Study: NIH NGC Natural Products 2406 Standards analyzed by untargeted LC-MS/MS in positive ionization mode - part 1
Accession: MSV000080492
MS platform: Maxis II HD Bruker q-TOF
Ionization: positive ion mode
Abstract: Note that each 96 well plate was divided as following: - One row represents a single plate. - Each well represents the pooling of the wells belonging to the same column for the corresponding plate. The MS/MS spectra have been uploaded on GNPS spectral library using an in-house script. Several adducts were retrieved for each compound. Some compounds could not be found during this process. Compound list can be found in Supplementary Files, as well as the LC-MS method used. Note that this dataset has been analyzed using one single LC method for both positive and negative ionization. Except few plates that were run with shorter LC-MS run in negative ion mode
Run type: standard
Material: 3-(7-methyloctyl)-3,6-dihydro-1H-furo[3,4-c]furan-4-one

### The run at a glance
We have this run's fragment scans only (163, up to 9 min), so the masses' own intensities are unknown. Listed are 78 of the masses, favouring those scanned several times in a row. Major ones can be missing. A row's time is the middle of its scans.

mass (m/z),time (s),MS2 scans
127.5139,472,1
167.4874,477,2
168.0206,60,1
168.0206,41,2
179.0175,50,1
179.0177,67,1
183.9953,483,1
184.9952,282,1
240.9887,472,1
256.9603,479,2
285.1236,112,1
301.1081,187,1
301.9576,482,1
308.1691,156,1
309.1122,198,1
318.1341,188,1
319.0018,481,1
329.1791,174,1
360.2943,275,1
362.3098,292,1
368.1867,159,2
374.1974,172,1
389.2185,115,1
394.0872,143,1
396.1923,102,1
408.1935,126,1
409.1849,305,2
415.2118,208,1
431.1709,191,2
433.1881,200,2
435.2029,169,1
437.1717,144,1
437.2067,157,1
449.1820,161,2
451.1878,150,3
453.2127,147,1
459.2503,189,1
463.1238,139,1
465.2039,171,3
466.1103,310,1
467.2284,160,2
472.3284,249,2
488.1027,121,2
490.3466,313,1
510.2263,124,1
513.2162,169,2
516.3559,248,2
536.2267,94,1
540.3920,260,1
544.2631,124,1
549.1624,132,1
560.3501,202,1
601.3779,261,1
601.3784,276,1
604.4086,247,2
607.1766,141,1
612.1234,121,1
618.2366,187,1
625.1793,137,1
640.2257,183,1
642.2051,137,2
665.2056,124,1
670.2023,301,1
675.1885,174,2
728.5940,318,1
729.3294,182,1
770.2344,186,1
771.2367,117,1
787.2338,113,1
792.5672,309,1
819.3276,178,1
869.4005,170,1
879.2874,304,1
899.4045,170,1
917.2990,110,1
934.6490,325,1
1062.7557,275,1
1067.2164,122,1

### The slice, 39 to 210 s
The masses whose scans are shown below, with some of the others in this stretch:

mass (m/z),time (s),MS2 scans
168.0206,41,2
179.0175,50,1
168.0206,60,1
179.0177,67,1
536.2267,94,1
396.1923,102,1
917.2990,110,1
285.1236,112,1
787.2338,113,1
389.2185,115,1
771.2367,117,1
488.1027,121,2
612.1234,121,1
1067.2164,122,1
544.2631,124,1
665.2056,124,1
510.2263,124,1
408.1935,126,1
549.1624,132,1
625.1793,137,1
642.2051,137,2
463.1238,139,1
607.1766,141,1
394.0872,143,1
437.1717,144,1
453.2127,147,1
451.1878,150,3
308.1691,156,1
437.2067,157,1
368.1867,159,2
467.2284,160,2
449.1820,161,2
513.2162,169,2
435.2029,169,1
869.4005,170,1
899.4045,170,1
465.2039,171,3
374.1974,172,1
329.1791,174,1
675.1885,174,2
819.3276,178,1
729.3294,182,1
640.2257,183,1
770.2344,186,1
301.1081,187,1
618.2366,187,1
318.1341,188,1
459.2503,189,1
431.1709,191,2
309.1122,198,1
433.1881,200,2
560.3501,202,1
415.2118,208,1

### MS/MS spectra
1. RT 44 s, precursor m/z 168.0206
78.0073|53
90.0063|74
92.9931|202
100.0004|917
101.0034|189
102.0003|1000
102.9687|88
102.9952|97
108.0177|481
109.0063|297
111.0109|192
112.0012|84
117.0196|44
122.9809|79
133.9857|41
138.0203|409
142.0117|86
Reads as magnesium adduct ion (MgC5H8N2OS+). Estimated probability 0.67.

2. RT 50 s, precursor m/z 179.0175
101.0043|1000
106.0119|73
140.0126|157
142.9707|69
Best ion formula, uncertain: C4H12NaO2S2+. A better scan would help confirm this. Estimated probability 0.69.
Assigned peaks: m/z 101.0043 C2H6NaOS+ (C2H6OS lost)

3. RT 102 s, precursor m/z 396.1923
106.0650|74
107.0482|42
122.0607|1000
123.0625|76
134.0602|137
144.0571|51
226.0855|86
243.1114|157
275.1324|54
Best ion formula, uncertain: C22H26N3O4+. Estimated probability 0.55.
Assigned peaks: m/z 243.1114 C14H15N2O2+ | m/z 226.0855 C14H12NO2+ | m/z 134.0602 C8H8NO+ | m/z 122.0607 C7H8NO+ | m/z 107.0482 C7H7O+ | m/z 106.0650 C7H8N+

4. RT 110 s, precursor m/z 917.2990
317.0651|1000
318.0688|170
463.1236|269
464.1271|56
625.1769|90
Tentatively COc1cc(-c2oc3cc(OC4OC(C)C(O)C(O)C4O)cc(O)c3c(=O)c2OC2OC(COC3OC(C)C(O)C(O)C3O)C(O)C(O)C2OC2OC(C)C(O)C(O)C2O)ccc1O or a related isomer (C40H52O24, [M+H]+). Estimated probability 0.53.
Assigned peaks: m/z 463.1236 C22H23O11+ | m/z 317.0651 C16H13O7+

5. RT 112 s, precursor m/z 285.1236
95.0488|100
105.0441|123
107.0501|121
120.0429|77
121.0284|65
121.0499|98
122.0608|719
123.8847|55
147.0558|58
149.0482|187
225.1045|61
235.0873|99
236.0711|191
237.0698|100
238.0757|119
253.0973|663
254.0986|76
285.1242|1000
Best ion formula, uncertain: C16H17N2O3+. Estimated probability 0.57.
Assigned peaks: m/z 285.1242 C16H17N2O3+ precursor | m/z 253.0973 C15H13N2O2+ (CH4O lost) | m/z 236.0711 C15H10NO2+ | m/z 235.0873 C15H11N2O+ | m/z 225.1045 C14H13N2O+ (C2H4O2 lost) | m/z 147.0558 C8H7N2O+ | m/z 122.0608 C7H8NO+ | m/z 121.0284 C7H5O2+ | m/z 120.0429 C7H6NO+ | m/z 107.0501 C7H7O+ | m/z 105.0441 C6H5N2+ | m/z 95.0488 C6H7O+
Structure candidates for C16H16N2O3 [M+H]+, most likely first: 14% COCc1cccc(NC(=O)c2cc3occc3n2C)c1 | 3% COc1ccc(-c2c(C#N)cnc(C)c2C)c(O)c1OC | 83% not listed

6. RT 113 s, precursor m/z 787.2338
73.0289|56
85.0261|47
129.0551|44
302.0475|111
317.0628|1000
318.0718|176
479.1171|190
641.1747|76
Ion formula C34H43O21+; adduct and structure open. Estimated probability 1.00.
Assigned peaks: m/z 641.1747 C28H33O17+ | m/z 479.1171 C22H23O12+ | m/z 129.0551 C6H9O3+ | m/z 73.0289 C3H5O2+
Structure candidates, most likely first: 12% COc1cc(-c2oc3cc(OC4OC(COC5OC(C)C(O)C(O)C5O)C(O)C(O)C4O)cc(O)c3c(=O)c2OC2OC(CO)C(O)C(O)C2O)ccc1O as [M+H]+ | 8% COc1cc(-c2oc3cc(OC4OC(CO)C(O)C(O)C4O)cc(O)c3c(=O)c2OC2OC(COC3OC(C)C(O)C(O)C3O)C(O)C(O)C2O)ccc1O as [M+H]+ | 7% COc1ccc(-c2oc3cc(OC4OC(CO)C(O)C(O)C4O)cc(O)c3c(=O)c2OC2OC(COC3OC(C)C(O)C(O)C3O)C(O)C(O)C2O)cc1O as [M+H]+ | 7% COc1cc(-c2[o+]c3cc(O)cc(OC4OC(CO)C(O)C(O)C4O)c3cc2OC2OC(COC3OC(C)C(O)C(O)C3O)C(O)C(O)C2O)cc(O)c1O as [M]+ | 66% not listed

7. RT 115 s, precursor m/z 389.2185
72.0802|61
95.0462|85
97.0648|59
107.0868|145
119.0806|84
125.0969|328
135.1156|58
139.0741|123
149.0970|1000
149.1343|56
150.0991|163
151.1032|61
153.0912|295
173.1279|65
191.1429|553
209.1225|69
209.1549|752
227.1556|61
C19H33O8+; most likely C19H32O8 as [M+H]+. No structure assigned. Estimated probability 0.93. Likely class: Fatty Acyls.
Assigned peaks: m/z 209.1549 C13H21O2+ | m/z 191.1429 C13H19O+ | m/z 153.0912 C9H13O2+ | m/z 149.1343 C11H17+ | m/z 149.0970 C10H13O+ | m/z 139.0741 C8H11O2+ | m/z 135.1156 C10H15+ | m/z 125.0969 C8H13O+ | m/z 107.0868 C8H11+ | m/z 97.0648 C6H9O+

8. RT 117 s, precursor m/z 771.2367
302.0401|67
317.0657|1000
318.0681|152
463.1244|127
Tentatively COc1cc(-c2oc3cc(OC4OC(COC5OC(C)C(O)C(O)C5O)C(O)C(O)C4O)cc(O)c3c(=O)c2OC2OC(C)C(O)C(O)C2O)ccc1O or a related isomer (C34H42O20, [M+H]+). Estimated probability 0.51.
Assigned peaks: m/z 317.0657 C16H13O7+

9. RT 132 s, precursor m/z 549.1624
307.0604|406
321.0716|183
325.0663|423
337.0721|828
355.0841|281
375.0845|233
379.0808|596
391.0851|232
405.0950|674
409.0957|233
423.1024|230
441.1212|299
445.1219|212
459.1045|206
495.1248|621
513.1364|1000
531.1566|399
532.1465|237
C26H29O13+; most likely C26H28O13 as [M+H]+. No structure assigned. Estimated probability 0.76.
Assigned peaks: m/z 513.1364 C26H25O11+ (2 H2O lost) | m/z 495.1248 C26H23O10+ (3 H2O lost) | m/z 459.1045 C26H19O8+ | m/z 441.1212 C23H21O9+ | m/z 409.0957 C15H21O13+ | m/z 405.0950 C23H17O7+ | m/z 391.0851 C15H19O12+ | m/z 337.0721 C19H13O6+ | m/z 307.0604 C18H11O5+

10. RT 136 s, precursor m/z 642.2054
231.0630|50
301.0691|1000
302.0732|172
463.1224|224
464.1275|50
C28H36NO16+; most likely C28H32O16 as [M+NH4]+. No structure assigned. Estimated probability 0.85.
Assigned peaks: m/z 463.1224 C22H23O11+ | m/z 301.0691 C16H13O6+ | m/z 231.0630 C13H11O4+

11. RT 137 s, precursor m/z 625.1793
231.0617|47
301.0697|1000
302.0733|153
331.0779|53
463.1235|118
Comes out with scan 10, and together they fit one molecule, C28H32O16, as [M+NH4]+ there and [M+H]+ here. So this ion is probably C28H33O16+.
Assigned peaks: m/z 463.1235 C22H23O11+ | m/z 301.0697 C16H13O6+

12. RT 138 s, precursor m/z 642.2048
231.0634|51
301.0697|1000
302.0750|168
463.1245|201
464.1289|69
C28H36NO16+; most likely C28H32O16 as [M+NH4]+. No structure assigned. Estimated probability 0.84.
Assigned peaks: m/z 301.0697 C16H13O6+ | m/z 231.0634 C13H11O4+

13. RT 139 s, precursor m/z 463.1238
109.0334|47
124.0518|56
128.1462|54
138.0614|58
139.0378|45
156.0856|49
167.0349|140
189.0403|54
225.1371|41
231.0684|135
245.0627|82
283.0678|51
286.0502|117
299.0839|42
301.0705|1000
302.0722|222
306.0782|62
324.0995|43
Ion formula C22H23O11+; adduct and structure open. Estimated probability 0.99.
Assigned peaks: m/z 301.0705 C16H13O6+ | m/z 283.0678 C9H15O10+ | m/z 245.0627 C10H13O7+ | m/z 231.0684 C6H15O9+ | m/z 189.0403 C7H9O6+ | m/z 167.0349 C8H7O4+ | m/z 139.0378 C7H7O3+

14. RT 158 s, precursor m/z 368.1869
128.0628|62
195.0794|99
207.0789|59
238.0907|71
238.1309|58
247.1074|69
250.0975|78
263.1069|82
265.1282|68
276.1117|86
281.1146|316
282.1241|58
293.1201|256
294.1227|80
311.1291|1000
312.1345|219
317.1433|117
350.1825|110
Best ion formula, uncertain: C22H26NO4+. Estimated probability 0.53.
Assigned peaks: m/z 311.1291 C19H19O4+ (C3H7N lost) | m/z 281.1146 C18H17O3+ (C4H9NO lost) | m/z 263.1069 C18H15O2+ | m/z 207.0789 C15H11O+ | m/z 195.0794 C14H11O+

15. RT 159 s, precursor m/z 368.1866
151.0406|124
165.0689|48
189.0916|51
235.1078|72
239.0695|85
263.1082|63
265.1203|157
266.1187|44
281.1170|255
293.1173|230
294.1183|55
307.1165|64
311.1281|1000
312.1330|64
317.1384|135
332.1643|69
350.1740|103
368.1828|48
Best ion formula, uncertain: C22H26NO4+. Estimated probability 0.80.
Assigned peaks: m/z 368.1828 C22H26NO4+ precursor | m/z 350.1740 C22H24NO3+ (H2O lost) | m/z 332.1643 C22H22NO2+ (2 H2O lost) | m/z 311.1281 C19H19O4+ (C3H7N lost) | m/z 293.1173 C19H17O3+ (C3H9NO lost) | m/z 281.1170 C18H17O3+ (C4H9NO lost) | m/z 266.1187 C17H16NO2+ | m/z 265.1203 C18H17O2+ | m/z 263.1082 C18H15O2+ | m/z 239.0695 C15H11O3+ | m/z 189.0916 C12H13O2+ | m/z 165.0689 C13H9+ | m/z 151.0406 C8H7O3+

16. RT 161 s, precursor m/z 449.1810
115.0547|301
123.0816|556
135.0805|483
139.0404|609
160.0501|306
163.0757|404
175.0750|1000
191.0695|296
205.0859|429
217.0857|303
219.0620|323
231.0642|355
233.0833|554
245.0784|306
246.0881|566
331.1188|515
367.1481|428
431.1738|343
Best ion formula, uncertain: C23H29O9+. Estimated probability 0.53.
Assigned peaks: m/z 431.1738 C23H27O8+ (H2O lost) | m/z 331.1188 C18H19O6+ | m/z 245.0784 C14H13O4+ | m/z 233.0833 C13H13O4+ | m/z 231.0642 C13H11O4+ | m/z 217.0857 C13H13O3+ | m/z 205.0859 C12H13O3+ | m/z 191.0695 C11H11O3+ | m/z 175.0750 C11H11O2+ | m/z 163.0757 C10H11O2+ | m/z 139.0404 C7H7O3+ | m/z 135.0805 C9H11O+ | m/z 123.0816 C8H11O+ | m/z 115.0547 C9H7+

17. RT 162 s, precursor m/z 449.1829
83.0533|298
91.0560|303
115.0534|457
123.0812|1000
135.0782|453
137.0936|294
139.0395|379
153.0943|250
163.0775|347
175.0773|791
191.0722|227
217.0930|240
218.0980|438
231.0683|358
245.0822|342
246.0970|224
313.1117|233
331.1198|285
Tentatively Tryptoquivaline P, COC(=O)C(CC1(O)c2ccccc2N2C(=O)C(C)(C)NC21)n1cnc2ccccc2c1=O (C24H24N4O5, [M+H]+). A better scan would help confirm this. Estimated probability 0.57.
Assigned peaks: m/z 331.1198 C19H15N4O2+ | m/z 313.1117 C19H13N4O+ | m/z 218.0980 C16H12N+ | m/z 217.0930 C7H13N4O4+ | m/z 175.0773 C11H11O2+ | m/z 139.0395 C7H7O3+ | m/z 137.0936 C4H13N2O3+ | m/z 135.0782 C4H11N2O3+ | m/z 123.0812 C8H11O+ | m/z 115.0534 C9H7+ | m/z 91.0560 C7H7+
Structure candidates for C24H24N4O5 [M+H]+, most likely first: 57% Tryptoquivaline P, COC(=O)C(CC1(O)c2ccccc2N2C(=O)C(C)(C)NC21)n1cnc2ccccc2c1=O | 43% not listed

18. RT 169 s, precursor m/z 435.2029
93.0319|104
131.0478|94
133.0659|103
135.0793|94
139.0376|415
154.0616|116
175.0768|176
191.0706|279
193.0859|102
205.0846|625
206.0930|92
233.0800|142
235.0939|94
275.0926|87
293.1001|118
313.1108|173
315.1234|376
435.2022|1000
C23H31O8+; most likely C23H30O8 as [M+H]+. No structure assigned. Estimated probability 0.92.
Assigned peaks: m/z 435.2022 C23H31O8+ precursor | m/z 315.1234 C18H19O5+ | m/z 293.1001 C15H17O6+ | m/z 275.0926 C15H15O5+ | m/z 235.0939 C13H15O4+ | m/z 233.0800 C13H13O4+ | m/z 205.0846 C12H13O3+ | m/z 193.0859 C11H13O3+ | m/z 191.0706 C11H11O3+ | m/z 175.0768 C11H11O2+ | m/z 139.0376 C7H7O3+ | m/z 135.0793 C9H11O+ | m/z 133.0659 C9H9O+ | m/z 131.0478 C9H7O+ | m/z 93.0319 C6H5O+
Structure candidates for C23H30O8 [M+H]+, most likely first: 18% Asteltoxin B, CCC1OC2OC(C3OC3C=CC=Cc3oc(=O)cc(OC)c3C)C(O)C2(C)C1(C)O | 14% CCC1OC2OC3C(O)C(C=CC=Cc4oc(=O)cc(OC)c4C)OC3C2(C)C1(C)O | 3% CCC1OC2(C)C(O)C(C3OC3C=CC=Cc3oc(=O)cc(OC)c3C)OC1(C)C2O (in silico) | 65% not listed

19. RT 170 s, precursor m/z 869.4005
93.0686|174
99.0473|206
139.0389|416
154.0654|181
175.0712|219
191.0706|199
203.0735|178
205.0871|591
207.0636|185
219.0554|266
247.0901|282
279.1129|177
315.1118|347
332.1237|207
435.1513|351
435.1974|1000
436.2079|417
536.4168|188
Comes out with scan 18, and together they fit one molecule, C23H30O8, as [M+H]+ there and [2M+H]+ here. So this ion is probably C46H61O16+.
Assigned peaks: m/z 435.1513 C18H27O12+ | m/z 207.0636 C11H11O4+ | m/z 205.0871 C12H13O3+ | m/z 191.0706 C11H11O3+ | m/z 139.0389 C7H7O3+ | m/z 93.0686 C7H9+

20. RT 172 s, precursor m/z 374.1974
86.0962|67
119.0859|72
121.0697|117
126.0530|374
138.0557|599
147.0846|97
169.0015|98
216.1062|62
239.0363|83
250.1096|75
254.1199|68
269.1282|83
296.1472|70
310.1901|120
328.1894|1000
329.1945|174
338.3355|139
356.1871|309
Best ion formula, uncertain: C21H28NO5+. Estimated probability 0.55.
Assigned peaks: m/z 356.1871 C21H26NO4+ (H2O lost) | m/z 328.1894 C20H26NO3+ (CH2O2 lost) | m/z 296.1472 C15H22NO5+ (C6H6 lost) | m/z 254.1199 C16H16NO2+ | m/z 250.1096 C13H16NO4+ | m/z 138.0557 C7H8NO2+ | m/z 119.0859 C9H11+ | m/z 86.0962 C5H12N+

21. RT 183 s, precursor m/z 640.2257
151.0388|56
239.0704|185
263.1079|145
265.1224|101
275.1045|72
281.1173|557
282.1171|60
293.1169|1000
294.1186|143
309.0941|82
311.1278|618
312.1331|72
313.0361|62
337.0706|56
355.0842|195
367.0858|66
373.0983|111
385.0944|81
Best ion formula, uncertain: C29H38NO15+. Estimated probability 0.55.
Assigned peaks: m/z 373.0983 C12H21O13+ | m/z 367.0858 C13H19O12+ | m/z 337.0706 C19H13O6+ | m/z 313.0361 C16H9O7+ | m/z 311.1278 C19H19O4+ | m/z 293.1169 C19H17O3+ | m/z 282.1171 C10H20NO8+ | m/z 281.1173 C18H17O3+ | m/z 275.1045 C19H15O2+ | m/z 265.1224 C18H17O2+ | m/z 263.1079 C18H15O2+ | m/z 239.0704 C15H11O3+ | m/z 151.0388 C8H7O3+

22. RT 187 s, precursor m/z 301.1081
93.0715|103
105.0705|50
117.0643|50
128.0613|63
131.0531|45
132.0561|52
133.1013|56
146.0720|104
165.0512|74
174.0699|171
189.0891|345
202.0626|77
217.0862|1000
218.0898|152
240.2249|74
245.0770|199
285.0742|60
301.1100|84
Tentatively Cc1cc(O)c(C)c2c1Oc1c(C)c(O)cc(C)c1C(=O)O2 (C17H16O5, [M+H]+). Estimated probability 0.63.
Assigned peaks: m/z 301.1100 C17H17O5+ precursor | m/z 285.0742 C16H13O5+ (CH4 lost) | m/z 217.0862 C13H13O3+ (C4H4O2 lost) | m/z 189.0891 C12H13O2+ | m/z 133.1013 C10H13+ | m/z 105.0705 C8H9+ | m/z 93.0715 C7H9+
Structure candidates for C17H16O5 [M+H]+, most likely first: 63% Cc1cc(O)c(C)c2c1Oc1c(C)c(O)cc(C)c1C(=O)O2 | 37% not listed

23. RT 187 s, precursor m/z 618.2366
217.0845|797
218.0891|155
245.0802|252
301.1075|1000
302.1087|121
Appears at about the same time as scan 22, and together they fit one molecule, C17H16O5, as [M+H]+ there and [2M+NH4]+ here. Tentatively Cc1cc(O)c(C)c2c1Oc1c(C)c(O)cc(C)c1C(=O)O2 (C17H16O5, [2M+NH4]+). This ion alone may not settle the call. Estimated probability 0.56.
Assigned peaks: m/z 301.1075 C17H17O5+ | m/z 245.0802 C14H13O4+ | m/z 217.0845 C13H13O3+

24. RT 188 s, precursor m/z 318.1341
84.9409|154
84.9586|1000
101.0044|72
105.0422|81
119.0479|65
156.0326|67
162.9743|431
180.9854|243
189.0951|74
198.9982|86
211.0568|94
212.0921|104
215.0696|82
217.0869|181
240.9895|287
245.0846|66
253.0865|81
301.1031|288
Appears at about the same time as scan 22, and the two masses fit one molecule, C17H16O5, as [M+H]+ there and [M+NH4]+ here. So this ion is probably C17H20NO5+.

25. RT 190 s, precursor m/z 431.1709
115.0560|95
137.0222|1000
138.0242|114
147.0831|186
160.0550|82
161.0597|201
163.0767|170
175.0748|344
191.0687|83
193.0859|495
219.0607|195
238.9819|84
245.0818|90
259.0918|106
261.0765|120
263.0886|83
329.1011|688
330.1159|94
Best ion formula, uncertain: C23H27O8+. A better scan would help confirm this. Estimated probability 0.71.
Assigned peaks: m/z 329.1011 C18H17O6+ | m/z 263.0886 C14H15O5+ | m/z 261.0765 C14H13O5+ | m/z 245.0818 C14H13O4+ | m/z 193.0859 C11H13O3+ | m/z 191.0687 C11H11O3+ | m/z 175.0748 C11H11O2+ | m/z 163.0767 C10H11O2+ | m/z 161.0597 C10H9O2+ | m/z 137.0222 C7H5O3+ | m/z 115.0560 C9H7+

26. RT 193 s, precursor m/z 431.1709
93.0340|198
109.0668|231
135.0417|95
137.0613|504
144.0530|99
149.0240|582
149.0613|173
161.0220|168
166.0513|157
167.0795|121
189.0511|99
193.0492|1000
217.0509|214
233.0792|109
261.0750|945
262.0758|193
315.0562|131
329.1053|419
Best ion formula, uncertain: C23H27O8+. A better scan would help confirm this. Estimated probability 0.77.
Assigned peaks: m/z 329.1053 C18H17O6+ | m/z 261.0750 C14H13O5+ | m/z 233.0792 C13H13O4+ | m/z 217.0509 C12H9O4+ | m/z 193.0492 C10H9O4+ | m/z 161.0220 C9H5O3+ | m/z 149.0613 C9H9O2+ | m/z 149.0240 C8H5O3+ | m/z 137.0613 C8H9O2+ | m/z 93.0340 C6H5O+

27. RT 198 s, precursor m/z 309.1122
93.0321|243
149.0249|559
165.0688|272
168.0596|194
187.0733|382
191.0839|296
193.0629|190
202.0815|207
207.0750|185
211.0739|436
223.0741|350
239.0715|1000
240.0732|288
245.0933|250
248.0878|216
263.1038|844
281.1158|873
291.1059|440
Ion formula C19H17O4+; adduct and structure open. Estimated probability 0.96.
Assigned peaks: m/z 281.1158 C18H17O3+ (CO lost) | m/z 263.1038 C18H15O2+ (CH2O2 lost) | m/z 245.0933 C18H13O+ (CH2O2 + H2O lost) | m/z 239.0715 C15H11O3+ (C4H6O lost) | m/z 223.0741 C15H11O2+ (C4H6O2 lost) | m/z 211.0739 C14H11O2+ (C5H6O2 lost) | m/z 193.0629 C14H9O+ | m/z 191.0839 C15H11+ | m/z 187.0733 C12H11O2+ | m/z 165.0688 C13H9+ | m/z 149.0249 C8H5O3+ | m/z 93.0321 C6H5O+

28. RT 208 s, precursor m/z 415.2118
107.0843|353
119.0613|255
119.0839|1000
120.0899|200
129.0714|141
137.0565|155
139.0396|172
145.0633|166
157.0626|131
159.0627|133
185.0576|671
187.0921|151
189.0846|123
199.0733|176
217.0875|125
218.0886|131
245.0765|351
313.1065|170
Best ion formula, uncertain: C24H31O6+. A better scan would help confirm this. Estimated probability 0.88.
Assigned peaks: m/z 313.1065 C18H17O5+ | m/z 217.0875 C13H13O3+ | m/z 199.0733 C13H11O2+ | m/z 185.0576 C12H9O2+ | m/z 145.0633 C10H9O+ | m/z 139.0396 C7H7O3+ | m/z 129.0714 C10H9+ | m/z 119.0839 C9H11+ | m/z 107.0843 C8H11+

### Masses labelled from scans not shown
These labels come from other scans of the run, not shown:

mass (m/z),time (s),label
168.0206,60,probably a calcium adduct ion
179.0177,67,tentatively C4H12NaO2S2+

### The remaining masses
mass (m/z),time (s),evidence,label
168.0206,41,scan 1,probably a magnesium adduct ion
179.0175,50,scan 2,tentatively C4H12NaO2S2+
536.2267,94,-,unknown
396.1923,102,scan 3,tentatively C22H26N3O4+
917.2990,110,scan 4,"tentatively COc1cc(-c2oc3cc(OC4OC(C)C(O)C(O)C4O)cc(O)c3c(=O)c2OC2OC(COC3OC(C)C(O)C(O)C3O)C(O)C(O)C2OC2OC(C)C(O)C(O)C2O)ccc1O or an isomer, C40H52O24 [M+H]+"
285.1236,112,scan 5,tentatively C16H17N2O3+
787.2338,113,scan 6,C34H43O21+
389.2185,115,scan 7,probably C19H32O8 [M+H]+
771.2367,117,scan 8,"tentatively COc1cc(-c2oc3cc(OC4OC(COC5OC(C)C(O)C(O)C5O)C(O)C(O)C4O)cc(O)c3c(=O)c2OC2OC(C)C(O)C(O)C2O)ccc1O or an isomer, C34H42O20 [M+H]+"
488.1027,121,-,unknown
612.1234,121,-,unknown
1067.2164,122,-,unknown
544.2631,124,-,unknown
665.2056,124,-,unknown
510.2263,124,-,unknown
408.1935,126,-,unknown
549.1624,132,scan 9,probably C26H28O13 [M+H]+
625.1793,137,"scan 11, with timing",probably [M+H]+ of the molecule that gives 642.2051 (C28H32O16)
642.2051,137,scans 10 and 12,probably C28H32O16 [M+NH4]+
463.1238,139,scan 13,C22H23O11+
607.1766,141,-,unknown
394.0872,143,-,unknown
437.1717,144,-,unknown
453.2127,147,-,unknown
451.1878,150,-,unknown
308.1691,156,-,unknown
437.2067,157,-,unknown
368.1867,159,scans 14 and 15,tentatively C22H26NO4+
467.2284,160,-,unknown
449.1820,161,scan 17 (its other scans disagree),"tentatively Tryptoquivaline P, C24H24N4O5 [M+H]+"
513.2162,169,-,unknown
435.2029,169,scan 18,probably C23H30O8 [M+H]+
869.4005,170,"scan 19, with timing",probably [2M+H]+ of the molecule that gives 435.2029 (C23H30O8)
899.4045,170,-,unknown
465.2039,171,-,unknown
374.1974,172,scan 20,tentatively C21H28NO5+
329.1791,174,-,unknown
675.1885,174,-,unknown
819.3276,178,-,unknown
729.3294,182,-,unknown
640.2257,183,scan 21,tentatively C29H38NO15+
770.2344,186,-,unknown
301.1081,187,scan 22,"tentatively Cc1cc(O)c(C)c2c1Oc1c(C)c(O)cc(C)c1C(=O)O2, C17H16O5 [M+H]+"
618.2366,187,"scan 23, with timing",probably [2M+NH4]+ of the molecule that gives 301.1081 (tentatively Cc1cc(O)c(C)c2c1Oc1c(C)c(O)cc(C)c1C(=O)O2)
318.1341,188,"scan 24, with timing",probably [M+NH4]+ of the molecule that gives 301.1081 (tentatively Cc1cc(O)c(C)c2c1Oc1c(C)c(O)cc(C)c1C(=O)O2)
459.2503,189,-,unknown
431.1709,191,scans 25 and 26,tentatively C23H27O8+
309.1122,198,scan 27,C19H17O4+
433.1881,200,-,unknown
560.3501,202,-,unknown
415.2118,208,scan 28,tentatively C24H31O6+

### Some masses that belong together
- At 137 s, 2 masses probably come from one molecule, C28H32O16: 642.2051 [M+NH4]+ and 625.1793 [M+H]+.
- At 169 s, 2 masses probably come from one molecule, C23H30O8: 435.2029 [M+H]+ and 869.4005 [2M+H]+.
- At 187 s, 3 masses probably come from one molecule, tentatively Cc1cc(O)c(C)c2c1Oc1c(C)c(O)cc(C)c1C(=O)O2 (C17H16O5): 301.1081 [M+H]+, 318.1341 [M+NH4]+ and 618.2366 [2M+NH4]+.